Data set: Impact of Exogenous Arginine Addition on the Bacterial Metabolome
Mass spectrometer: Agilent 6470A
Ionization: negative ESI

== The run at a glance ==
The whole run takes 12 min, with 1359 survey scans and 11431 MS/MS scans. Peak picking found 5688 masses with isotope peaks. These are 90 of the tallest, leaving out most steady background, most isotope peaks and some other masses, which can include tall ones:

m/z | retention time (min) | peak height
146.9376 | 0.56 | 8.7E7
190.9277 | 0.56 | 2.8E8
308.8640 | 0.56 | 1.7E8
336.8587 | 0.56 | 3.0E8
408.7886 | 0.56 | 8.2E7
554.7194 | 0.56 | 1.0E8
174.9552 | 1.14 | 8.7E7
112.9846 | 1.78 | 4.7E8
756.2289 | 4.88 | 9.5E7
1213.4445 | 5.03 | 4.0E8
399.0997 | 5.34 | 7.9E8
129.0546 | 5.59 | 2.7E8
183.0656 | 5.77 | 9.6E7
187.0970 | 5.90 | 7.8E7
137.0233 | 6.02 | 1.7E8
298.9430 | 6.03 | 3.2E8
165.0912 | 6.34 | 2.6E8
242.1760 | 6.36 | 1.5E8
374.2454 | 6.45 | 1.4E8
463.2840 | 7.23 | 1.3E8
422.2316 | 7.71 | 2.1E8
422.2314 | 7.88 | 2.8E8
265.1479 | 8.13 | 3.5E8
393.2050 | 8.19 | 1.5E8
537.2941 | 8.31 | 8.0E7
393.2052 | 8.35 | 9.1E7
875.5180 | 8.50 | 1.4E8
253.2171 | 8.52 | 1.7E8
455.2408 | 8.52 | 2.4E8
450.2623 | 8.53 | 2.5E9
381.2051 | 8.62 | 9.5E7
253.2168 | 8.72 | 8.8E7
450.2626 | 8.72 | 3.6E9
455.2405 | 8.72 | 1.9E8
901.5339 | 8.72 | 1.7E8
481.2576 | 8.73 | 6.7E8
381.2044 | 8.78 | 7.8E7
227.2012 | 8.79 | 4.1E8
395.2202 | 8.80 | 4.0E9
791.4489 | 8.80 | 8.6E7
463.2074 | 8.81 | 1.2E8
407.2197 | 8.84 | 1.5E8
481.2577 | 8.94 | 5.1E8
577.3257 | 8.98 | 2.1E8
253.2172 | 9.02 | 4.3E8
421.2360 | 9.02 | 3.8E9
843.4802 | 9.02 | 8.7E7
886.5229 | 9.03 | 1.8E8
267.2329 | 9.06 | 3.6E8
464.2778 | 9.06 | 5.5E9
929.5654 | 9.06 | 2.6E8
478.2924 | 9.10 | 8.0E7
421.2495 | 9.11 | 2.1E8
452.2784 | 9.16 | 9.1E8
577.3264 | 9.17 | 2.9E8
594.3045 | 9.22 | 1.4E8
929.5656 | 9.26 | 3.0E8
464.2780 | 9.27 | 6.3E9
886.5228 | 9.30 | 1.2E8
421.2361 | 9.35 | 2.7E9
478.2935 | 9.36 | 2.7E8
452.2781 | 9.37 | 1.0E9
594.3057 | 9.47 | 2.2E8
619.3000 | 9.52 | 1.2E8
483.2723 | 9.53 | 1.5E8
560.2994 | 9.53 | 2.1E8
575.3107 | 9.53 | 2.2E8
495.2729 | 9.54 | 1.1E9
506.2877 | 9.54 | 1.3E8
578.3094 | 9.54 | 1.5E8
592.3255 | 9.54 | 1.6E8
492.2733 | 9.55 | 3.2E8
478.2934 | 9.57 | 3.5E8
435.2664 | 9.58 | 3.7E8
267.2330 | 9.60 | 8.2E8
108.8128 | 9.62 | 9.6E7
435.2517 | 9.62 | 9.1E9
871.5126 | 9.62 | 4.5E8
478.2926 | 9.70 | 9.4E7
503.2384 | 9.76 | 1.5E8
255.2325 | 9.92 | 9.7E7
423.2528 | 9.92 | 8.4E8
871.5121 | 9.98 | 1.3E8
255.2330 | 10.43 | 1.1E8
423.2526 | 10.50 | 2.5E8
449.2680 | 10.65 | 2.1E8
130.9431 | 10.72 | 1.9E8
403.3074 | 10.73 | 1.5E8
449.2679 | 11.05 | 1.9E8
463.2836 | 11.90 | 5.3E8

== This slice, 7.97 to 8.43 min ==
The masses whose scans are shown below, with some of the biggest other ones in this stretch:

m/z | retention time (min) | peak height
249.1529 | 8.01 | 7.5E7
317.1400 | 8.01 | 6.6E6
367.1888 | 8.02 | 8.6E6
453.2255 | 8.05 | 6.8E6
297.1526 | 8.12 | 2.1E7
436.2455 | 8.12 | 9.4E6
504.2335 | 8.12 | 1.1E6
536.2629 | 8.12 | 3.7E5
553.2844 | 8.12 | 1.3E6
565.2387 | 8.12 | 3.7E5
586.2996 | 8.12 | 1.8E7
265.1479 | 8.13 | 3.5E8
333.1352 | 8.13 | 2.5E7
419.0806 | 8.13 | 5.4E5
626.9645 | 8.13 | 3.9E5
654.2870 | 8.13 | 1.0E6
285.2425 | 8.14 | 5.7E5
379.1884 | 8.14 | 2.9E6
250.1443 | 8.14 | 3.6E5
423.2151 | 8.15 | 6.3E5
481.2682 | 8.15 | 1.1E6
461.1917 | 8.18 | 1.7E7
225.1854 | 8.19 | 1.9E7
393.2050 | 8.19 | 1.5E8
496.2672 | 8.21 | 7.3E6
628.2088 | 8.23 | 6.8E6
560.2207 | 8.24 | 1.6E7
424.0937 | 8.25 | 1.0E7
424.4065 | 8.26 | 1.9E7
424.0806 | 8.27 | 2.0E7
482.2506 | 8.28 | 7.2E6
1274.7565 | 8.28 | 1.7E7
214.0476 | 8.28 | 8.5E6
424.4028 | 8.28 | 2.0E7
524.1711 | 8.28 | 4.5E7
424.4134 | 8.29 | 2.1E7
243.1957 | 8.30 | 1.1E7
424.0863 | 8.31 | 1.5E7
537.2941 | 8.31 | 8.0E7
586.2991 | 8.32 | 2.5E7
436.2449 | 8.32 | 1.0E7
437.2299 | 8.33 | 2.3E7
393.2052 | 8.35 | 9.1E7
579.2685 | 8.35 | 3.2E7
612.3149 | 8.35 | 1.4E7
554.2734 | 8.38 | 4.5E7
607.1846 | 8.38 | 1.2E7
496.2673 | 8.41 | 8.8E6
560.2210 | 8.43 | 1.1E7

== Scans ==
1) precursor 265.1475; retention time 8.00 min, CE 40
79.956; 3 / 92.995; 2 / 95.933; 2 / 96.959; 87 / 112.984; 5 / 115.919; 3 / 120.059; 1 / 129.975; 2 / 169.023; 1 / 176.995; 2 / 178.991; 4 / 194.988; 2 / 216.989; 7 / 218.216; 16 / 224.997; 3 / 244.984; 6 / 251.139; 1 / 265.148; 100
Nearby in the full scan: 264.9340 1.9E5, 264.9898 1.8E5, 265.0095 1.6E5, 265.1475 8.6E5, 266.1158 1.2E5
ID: Likely Dodecyl sulfate, CCCCCCCCCCCCOS(=O)(=O)O or a close isomer (C12H26O4S, [M-H]-).
Peak formulas, by exact mass: 96.959 = HO4S- | 265.148 = precursor

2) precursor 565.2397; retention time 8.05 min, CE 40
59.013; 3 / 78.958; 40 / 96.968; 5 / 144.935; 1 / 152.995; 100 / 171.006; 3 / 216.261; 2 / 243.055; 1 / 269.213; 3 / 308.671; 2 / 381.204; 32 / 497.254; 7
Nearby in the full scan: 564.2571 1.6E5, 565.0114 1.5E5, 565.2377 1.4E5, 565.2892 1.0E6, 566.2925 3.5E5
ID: Tentative composition C23H43NaO12P-. Another ion of the same compound would help confirm this. The spectrum may be mixed.
Peak formulas, by exact mass: 78.958 = O3P- | 96.968 = H2O4P-

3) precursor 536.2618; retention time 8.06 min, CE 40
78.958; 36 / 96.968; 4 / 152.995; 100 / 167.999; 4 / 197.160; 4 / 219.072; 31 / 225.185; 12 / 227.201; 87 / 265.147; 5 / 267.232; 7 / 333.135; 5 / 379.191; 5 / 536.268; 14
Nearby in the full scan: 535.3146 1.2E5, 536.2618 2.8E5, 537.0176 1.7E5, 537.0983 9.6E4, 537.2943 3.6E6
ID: Likely the lipid PS 18:1 (C24H44NO10P, [M-H]-).
Peak formulas, by exact mass: 78.958 = O3P- | 96.968 = H2O4P- | 152.995 = C3H6O5P- | 225.185 = C14H25O2- | 227.201 = C14H27O2- | 267.232 = C17H31O2-

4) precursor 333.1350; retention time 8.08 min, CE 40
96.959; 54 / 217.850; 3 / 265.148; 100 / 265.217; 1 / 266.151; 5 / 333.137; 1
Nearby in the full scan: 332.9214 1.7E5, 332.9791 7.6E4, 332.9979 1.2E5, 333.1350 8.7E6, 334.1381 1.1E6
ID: Appears at about the same time as scan 1, and the two masses fit one molecule, C12H26O4S, as [M-H]- there and [M-H+HCOONa]- here. That would make the ion C13H26NaO6S-.

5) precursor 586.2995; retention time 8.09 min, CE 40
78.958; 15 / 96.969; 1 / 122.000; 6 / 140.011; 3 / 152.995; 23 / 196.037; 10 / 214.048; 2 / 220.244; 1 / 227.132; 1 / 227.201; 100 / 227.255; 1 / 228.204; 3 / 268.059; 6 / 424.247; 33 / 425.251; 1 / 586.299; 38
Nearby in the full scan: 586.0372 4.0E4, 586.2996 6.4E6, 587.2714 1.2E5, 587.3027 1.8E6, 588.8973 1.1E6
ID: Tentative composition C25H49NO12P-.
Chance of each structure for C25H50NO12P [M-H]-: 0.10 CCCCCCCCCCCCCC(=O)OCC(O)COP(=O)(O)OCCNCC1(O)OCC(O)C(O)C1O (in silico) | 0.90 not listed
Peak formulas, by exact mass: 78.958 = O3P- | 122.000 = C2H5NO3P- | 152.995 = C3H6O5P- | 196.037 = C5H11NO5P- | 227.201 = C14H27O2- | 424.247 = C19H39NO7P- | 586.299 = precursor

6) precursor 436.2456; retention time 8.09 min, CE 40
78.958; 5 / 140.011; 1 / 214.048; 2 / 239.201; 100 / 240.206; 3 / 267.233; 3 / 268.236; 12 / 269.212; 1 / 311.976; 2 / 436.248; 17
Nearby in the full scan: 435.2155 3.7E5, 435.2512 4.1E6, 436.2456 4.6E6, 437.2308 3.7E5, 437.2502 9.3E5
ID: Lipid: LPE 15:1 (C20H40NO7P, [M-H]-).
Peak formulas, by exact mass: 78.958 = O3P- | 239.201 = C15H27O2- | 436.248 = precursor

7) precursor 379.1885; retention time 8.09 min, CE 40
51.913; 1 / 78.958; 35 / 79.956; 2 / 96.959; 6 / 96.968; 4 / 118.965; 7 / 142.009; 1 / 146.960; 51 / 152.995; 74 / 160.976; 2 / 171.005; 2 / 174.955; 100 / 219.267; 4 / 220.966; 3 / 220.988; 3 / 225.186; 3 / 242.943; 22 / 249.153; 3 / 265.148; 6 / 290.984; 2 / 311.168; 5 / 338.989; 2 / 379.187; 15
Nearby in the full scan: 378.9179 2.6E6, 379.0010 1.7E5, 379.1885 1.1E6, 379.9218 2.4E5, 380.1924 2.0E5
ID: The ion is C17H32O7P-. Some main peaks are unassigned, so the spectrum may be mixed. The spectrum may be mixed.

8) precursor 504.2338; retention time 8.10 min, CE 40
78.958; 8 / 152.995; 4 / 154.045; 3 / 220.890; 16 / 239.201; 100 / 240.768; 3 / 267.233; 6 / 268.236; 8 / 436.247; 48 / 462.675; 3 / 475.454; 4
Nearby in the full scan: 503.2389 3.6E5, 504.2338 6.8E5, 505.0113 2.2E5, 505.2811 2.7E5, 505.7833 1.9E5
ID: Elutes with scan 6, and the two masses fit one molecule, C20H40NO7P, as [M-H]- there and [M-H+HCOONa]- here. Likely the lipid LPE 15:1 (C20H40NO7P, [M-H+HCOONa]-). Another ion of the same compound would help confirm this.
Peak formulas, by exact mass: 78.958 = O3P- | 239.201 = C15H27O2-

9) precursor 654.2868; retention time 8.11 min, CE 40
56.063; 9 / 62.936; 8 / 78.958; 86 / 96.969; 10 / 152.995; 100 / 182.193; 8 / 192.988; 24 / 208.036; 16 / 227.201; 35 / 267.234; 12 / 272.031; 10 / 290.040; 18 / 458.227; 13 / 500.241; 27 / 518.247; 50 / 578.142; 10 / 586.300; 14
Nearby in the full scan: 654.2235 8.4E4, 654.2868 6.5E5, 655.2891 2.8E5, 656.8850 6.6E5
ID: Tentative composition C26H48F3NO12P-. Another ion of the same compound would help confirm this.
Peak formulas, by exact mass: 78.958 = O3P- | 96.969 = H2O4P- | 192.988 = C3H5F3O4P- | 227.201 = C14H27O2-

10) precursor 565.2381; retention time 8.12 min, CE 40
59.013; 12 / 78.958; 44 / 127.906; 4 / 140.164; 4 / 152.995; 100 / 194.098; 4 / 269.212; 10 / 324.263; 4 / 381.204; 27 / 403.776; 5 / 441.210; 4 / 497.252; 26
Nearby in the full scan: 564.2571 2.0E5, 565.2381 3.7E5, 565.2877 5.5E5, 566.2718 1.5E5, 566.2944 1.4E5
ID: Tentative composition C23H43NaO12P-. Another ion of the same compound would help confirm this. The spectrum may be mixed.
Peak formulas, by exact mass: 59.013 = C2H3O2- | 78.958 = O3P- | 269.212 = C16H29O3-

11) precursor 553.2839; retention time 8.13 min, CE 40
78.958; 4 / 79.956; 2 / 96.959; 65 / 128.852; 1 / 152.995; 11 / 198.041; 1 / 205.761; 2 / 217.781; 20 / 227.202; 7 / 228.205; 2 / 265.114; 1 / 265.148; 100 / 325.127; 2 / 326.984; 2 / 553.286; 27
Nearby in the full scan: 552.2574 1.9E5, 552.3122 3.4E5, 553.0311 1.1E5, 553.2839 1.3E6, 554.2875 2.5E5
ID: Elutes with scan 1, and the two masses fit one molecule, C12H26O4S, as [M-H]- there and [2M+Na-2H]- here. Going by this scan only: Candidate ion formulas, none certain: C23H46N4O7PS-, score 0.19.

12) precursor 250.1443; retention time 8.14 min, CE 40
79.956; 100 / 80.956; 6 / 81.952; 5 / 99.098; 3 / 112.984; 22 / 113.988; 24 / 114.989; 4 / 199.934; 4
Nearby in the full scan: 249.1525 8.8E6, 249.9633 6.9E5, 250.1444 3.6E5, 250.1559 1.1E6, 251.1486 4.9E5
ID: Reads as inorganic or metal-containing ion. The spectrum may be mixed.

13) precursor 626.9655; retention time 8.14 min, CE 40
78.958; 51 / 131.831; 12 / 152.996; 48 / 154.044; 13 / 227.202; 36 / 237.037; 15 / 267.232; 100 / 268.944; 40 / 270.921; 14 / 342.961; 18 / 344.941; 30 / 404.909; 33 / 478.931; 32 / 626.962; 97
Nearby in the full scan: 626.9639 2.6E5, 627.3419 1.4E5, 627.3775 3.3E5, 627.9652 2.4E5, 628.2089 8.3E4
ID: Reads as inorganic or metal-containing ion. The spectrum may be mixed.

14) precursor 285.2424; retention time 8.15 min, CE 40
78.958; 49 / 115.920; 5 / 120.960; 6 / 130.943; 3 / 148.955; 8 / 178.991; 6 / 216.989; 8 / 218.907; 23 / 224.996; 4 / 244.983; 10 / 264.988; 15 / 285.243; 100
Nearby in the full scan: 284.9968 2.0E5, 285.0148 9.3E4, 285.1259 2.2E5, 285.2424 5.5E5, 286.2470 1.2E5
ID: Tentative composition C17H33O3-. This spectrum alone may not be enough to confirm it.

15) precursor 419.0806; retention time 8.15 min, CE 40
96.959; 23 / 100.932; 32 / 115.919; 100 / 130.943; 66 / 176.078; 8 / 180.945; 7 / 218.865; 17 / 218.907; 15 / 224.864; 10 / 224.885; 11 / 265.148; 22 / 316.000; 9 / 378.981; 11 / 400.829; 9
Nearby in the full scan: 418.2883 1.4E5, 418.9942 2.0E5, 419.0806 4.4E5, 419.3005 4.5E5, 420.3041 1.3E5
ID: Reads as inorganic or metal-containing ion. The spectrum may be mixed.

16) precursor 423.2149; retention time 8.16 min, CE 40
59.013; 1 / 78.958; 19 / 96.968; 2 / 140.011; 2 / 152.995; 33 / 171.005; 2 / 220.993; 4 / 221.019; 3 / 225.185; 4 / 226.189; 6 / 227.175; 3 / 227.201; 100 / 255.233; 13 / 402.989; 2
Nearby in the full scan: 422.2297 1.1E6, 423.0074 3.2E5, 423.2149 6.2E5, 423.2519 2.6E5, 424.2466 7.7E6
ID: Tentative composition C19H36O8P-. Likely class: Glycerophospholipids. The spectrum may be mixed.
Peak formulas, by exact mass: 78.958 = O3P- | 152.995 = C3H6O5P- | 227.201 = C14H27O2- | 255.233 = C16H31O2-

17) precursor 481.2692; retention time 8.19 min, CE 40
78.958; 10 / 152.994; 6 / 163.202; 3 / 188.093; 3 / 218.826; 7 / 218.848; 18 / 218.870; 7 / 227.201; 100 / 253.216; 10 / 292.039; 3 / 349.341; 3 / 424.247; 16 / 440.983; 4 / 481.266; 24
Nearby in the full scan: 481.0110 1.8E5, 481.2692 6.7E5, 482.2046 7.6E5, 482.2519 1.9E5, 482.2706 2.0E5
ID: Candidate ion formulas, none certain: C28H37N2O5-, score 0.18.

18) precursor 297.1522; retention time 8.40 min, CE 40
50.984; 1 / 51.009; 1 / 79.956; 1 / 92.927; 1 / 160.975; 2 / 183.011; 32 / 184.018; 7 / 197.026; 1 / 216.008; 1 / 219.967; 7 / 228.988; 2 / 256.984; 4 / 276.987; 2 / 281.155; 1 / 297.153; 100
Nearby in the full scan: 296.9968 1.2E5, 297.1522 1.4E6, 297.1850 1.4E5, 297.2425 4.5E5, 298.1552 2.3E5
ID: The ion is C16H25O3S-.
Peak formulas, by exact mass: 183.011 = C8H7O3S- | 184.018 = C8H8O3S-• | 297.153 = precursor

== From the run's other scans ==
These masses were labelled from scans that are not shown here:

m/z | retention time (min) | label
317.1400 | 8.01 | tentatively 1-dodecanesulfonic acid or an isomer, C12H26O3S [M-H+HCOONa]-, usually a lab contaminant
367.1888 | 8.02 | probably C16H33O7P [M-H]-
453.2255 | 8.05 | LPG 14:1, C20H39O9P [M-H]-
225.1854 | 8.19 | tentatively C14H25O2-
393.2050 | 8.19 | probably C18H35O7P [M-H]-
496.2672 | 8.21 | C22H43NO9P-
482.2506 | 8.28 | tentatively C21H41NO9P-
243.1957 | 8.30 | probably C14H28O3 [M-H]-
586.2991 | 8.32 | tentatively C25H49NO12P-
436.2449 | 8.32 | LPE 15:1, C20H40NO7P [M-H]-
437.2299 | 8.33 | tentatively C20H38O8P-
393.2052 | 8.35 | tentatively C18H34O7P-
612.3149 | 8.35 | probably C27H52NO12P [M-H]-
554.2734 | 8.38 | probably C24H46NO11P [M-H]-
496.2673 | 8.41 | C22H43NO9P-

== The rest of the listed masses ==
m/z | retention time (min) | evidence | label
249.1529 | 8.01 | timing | probably [M-H]- of the molecule that gives 317.1400 (tentatively 1-dodecanesulfonic acid or an isomer), usually a lab contaminant
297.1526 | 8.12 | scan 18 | C16H25O3S-
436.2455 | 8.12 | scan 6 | LPE 15:1, C20H40NO7P [M-H]-
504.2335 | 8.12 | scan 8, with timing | probably [M-H+HCOONa]- of the molecule that gives 436.2455 (LPE 15:1)
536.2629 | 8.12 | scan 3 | likely PS 18:1, C24H44NO10P [M-H]-
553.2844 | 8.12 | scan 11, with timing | probably [2M+Na-2H]- of the molecule that gives 265.1479 (likely Dodecyl sulfate or an isomer), usually a lab contaminant
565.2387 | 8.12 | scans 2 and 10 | tentatively C23H43NaO12P- (the spectrum may be mixed)
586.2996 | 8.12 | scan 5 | tentatively C25H49NO12P-
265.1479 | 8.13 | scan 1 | likely Dodecyl sulfate or an isomer, C12H26O4S [M-H]-, usually a lab contaminant
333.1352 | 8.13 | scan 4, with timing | probably [M-H+HCOONa]- of the molecule that gives 265.1479 (likely Dodecyl sulfate or an isomer), usually a lab contaminant
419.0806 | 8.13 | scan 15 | probably an inorganic or metal-containing ion
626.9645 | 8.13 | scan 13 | probably an inorganic or metal-containing ion
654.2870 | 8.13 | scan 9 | tentatively C26H48F3NO12P-
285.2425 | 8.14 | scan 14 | tentatively C17H33O3-
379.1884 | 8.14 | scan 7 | probably C17H32O7P- (the spectrum may be mixed)
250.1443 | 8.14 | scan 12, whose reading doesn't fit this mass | not assigned
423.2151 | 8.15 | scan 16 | tentatively C19H36O8P- (the spectrum may be mixed)
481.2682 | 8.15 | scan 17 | not assigned
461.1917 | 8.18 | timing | probably [M-H+HCOONa]- of the molecule that gives 393.2050 (C18H35O7P)
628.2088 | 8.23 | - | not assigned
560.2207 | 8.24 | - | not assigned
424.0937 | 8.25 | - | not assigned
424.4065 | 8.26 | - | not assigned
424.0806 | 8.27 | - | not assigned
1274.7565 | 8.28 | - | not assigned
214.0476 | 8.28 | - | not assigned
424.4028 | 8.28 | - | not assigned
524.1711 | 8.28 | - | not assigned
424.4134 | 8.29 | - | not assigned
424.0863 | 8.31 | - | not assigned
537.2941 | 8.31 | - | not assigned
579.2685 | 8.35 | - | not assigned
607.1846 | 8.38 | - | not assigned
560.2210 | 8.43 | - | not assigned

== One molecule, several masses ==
- At 8.01 min, 2 masses probably come from one molecule, tentatively 1-dodecanesulfonic acid or an isomer (C12H26O3S), usually a lab contaminant: 317.1400 [M-H+HCOONa]- and 249.1529 [M-H]-.
- At 8.12 min, 2 masses probably come from one molecule, LPE 15:1 (C20H40NO7P): 436.2455 [M-H]- and 504.2335 [M-H+HCOONa]-.
- At 8.13 min, 3 masses probably come from one molecule, likely Dodecyl sulfate or an isomer (C12H26O4S), usually a lab contaminant: 265.1479 [M-H]-, 333.1352 [M-H+HCOONa]- and 553.2844 [2M+Na-2H]-.
- At 8.19 min, 2 masses probably come from one molecule, C18H35O7P: 393.2050 [M-H]- and 461.1917 [M-H+HCOONa]-.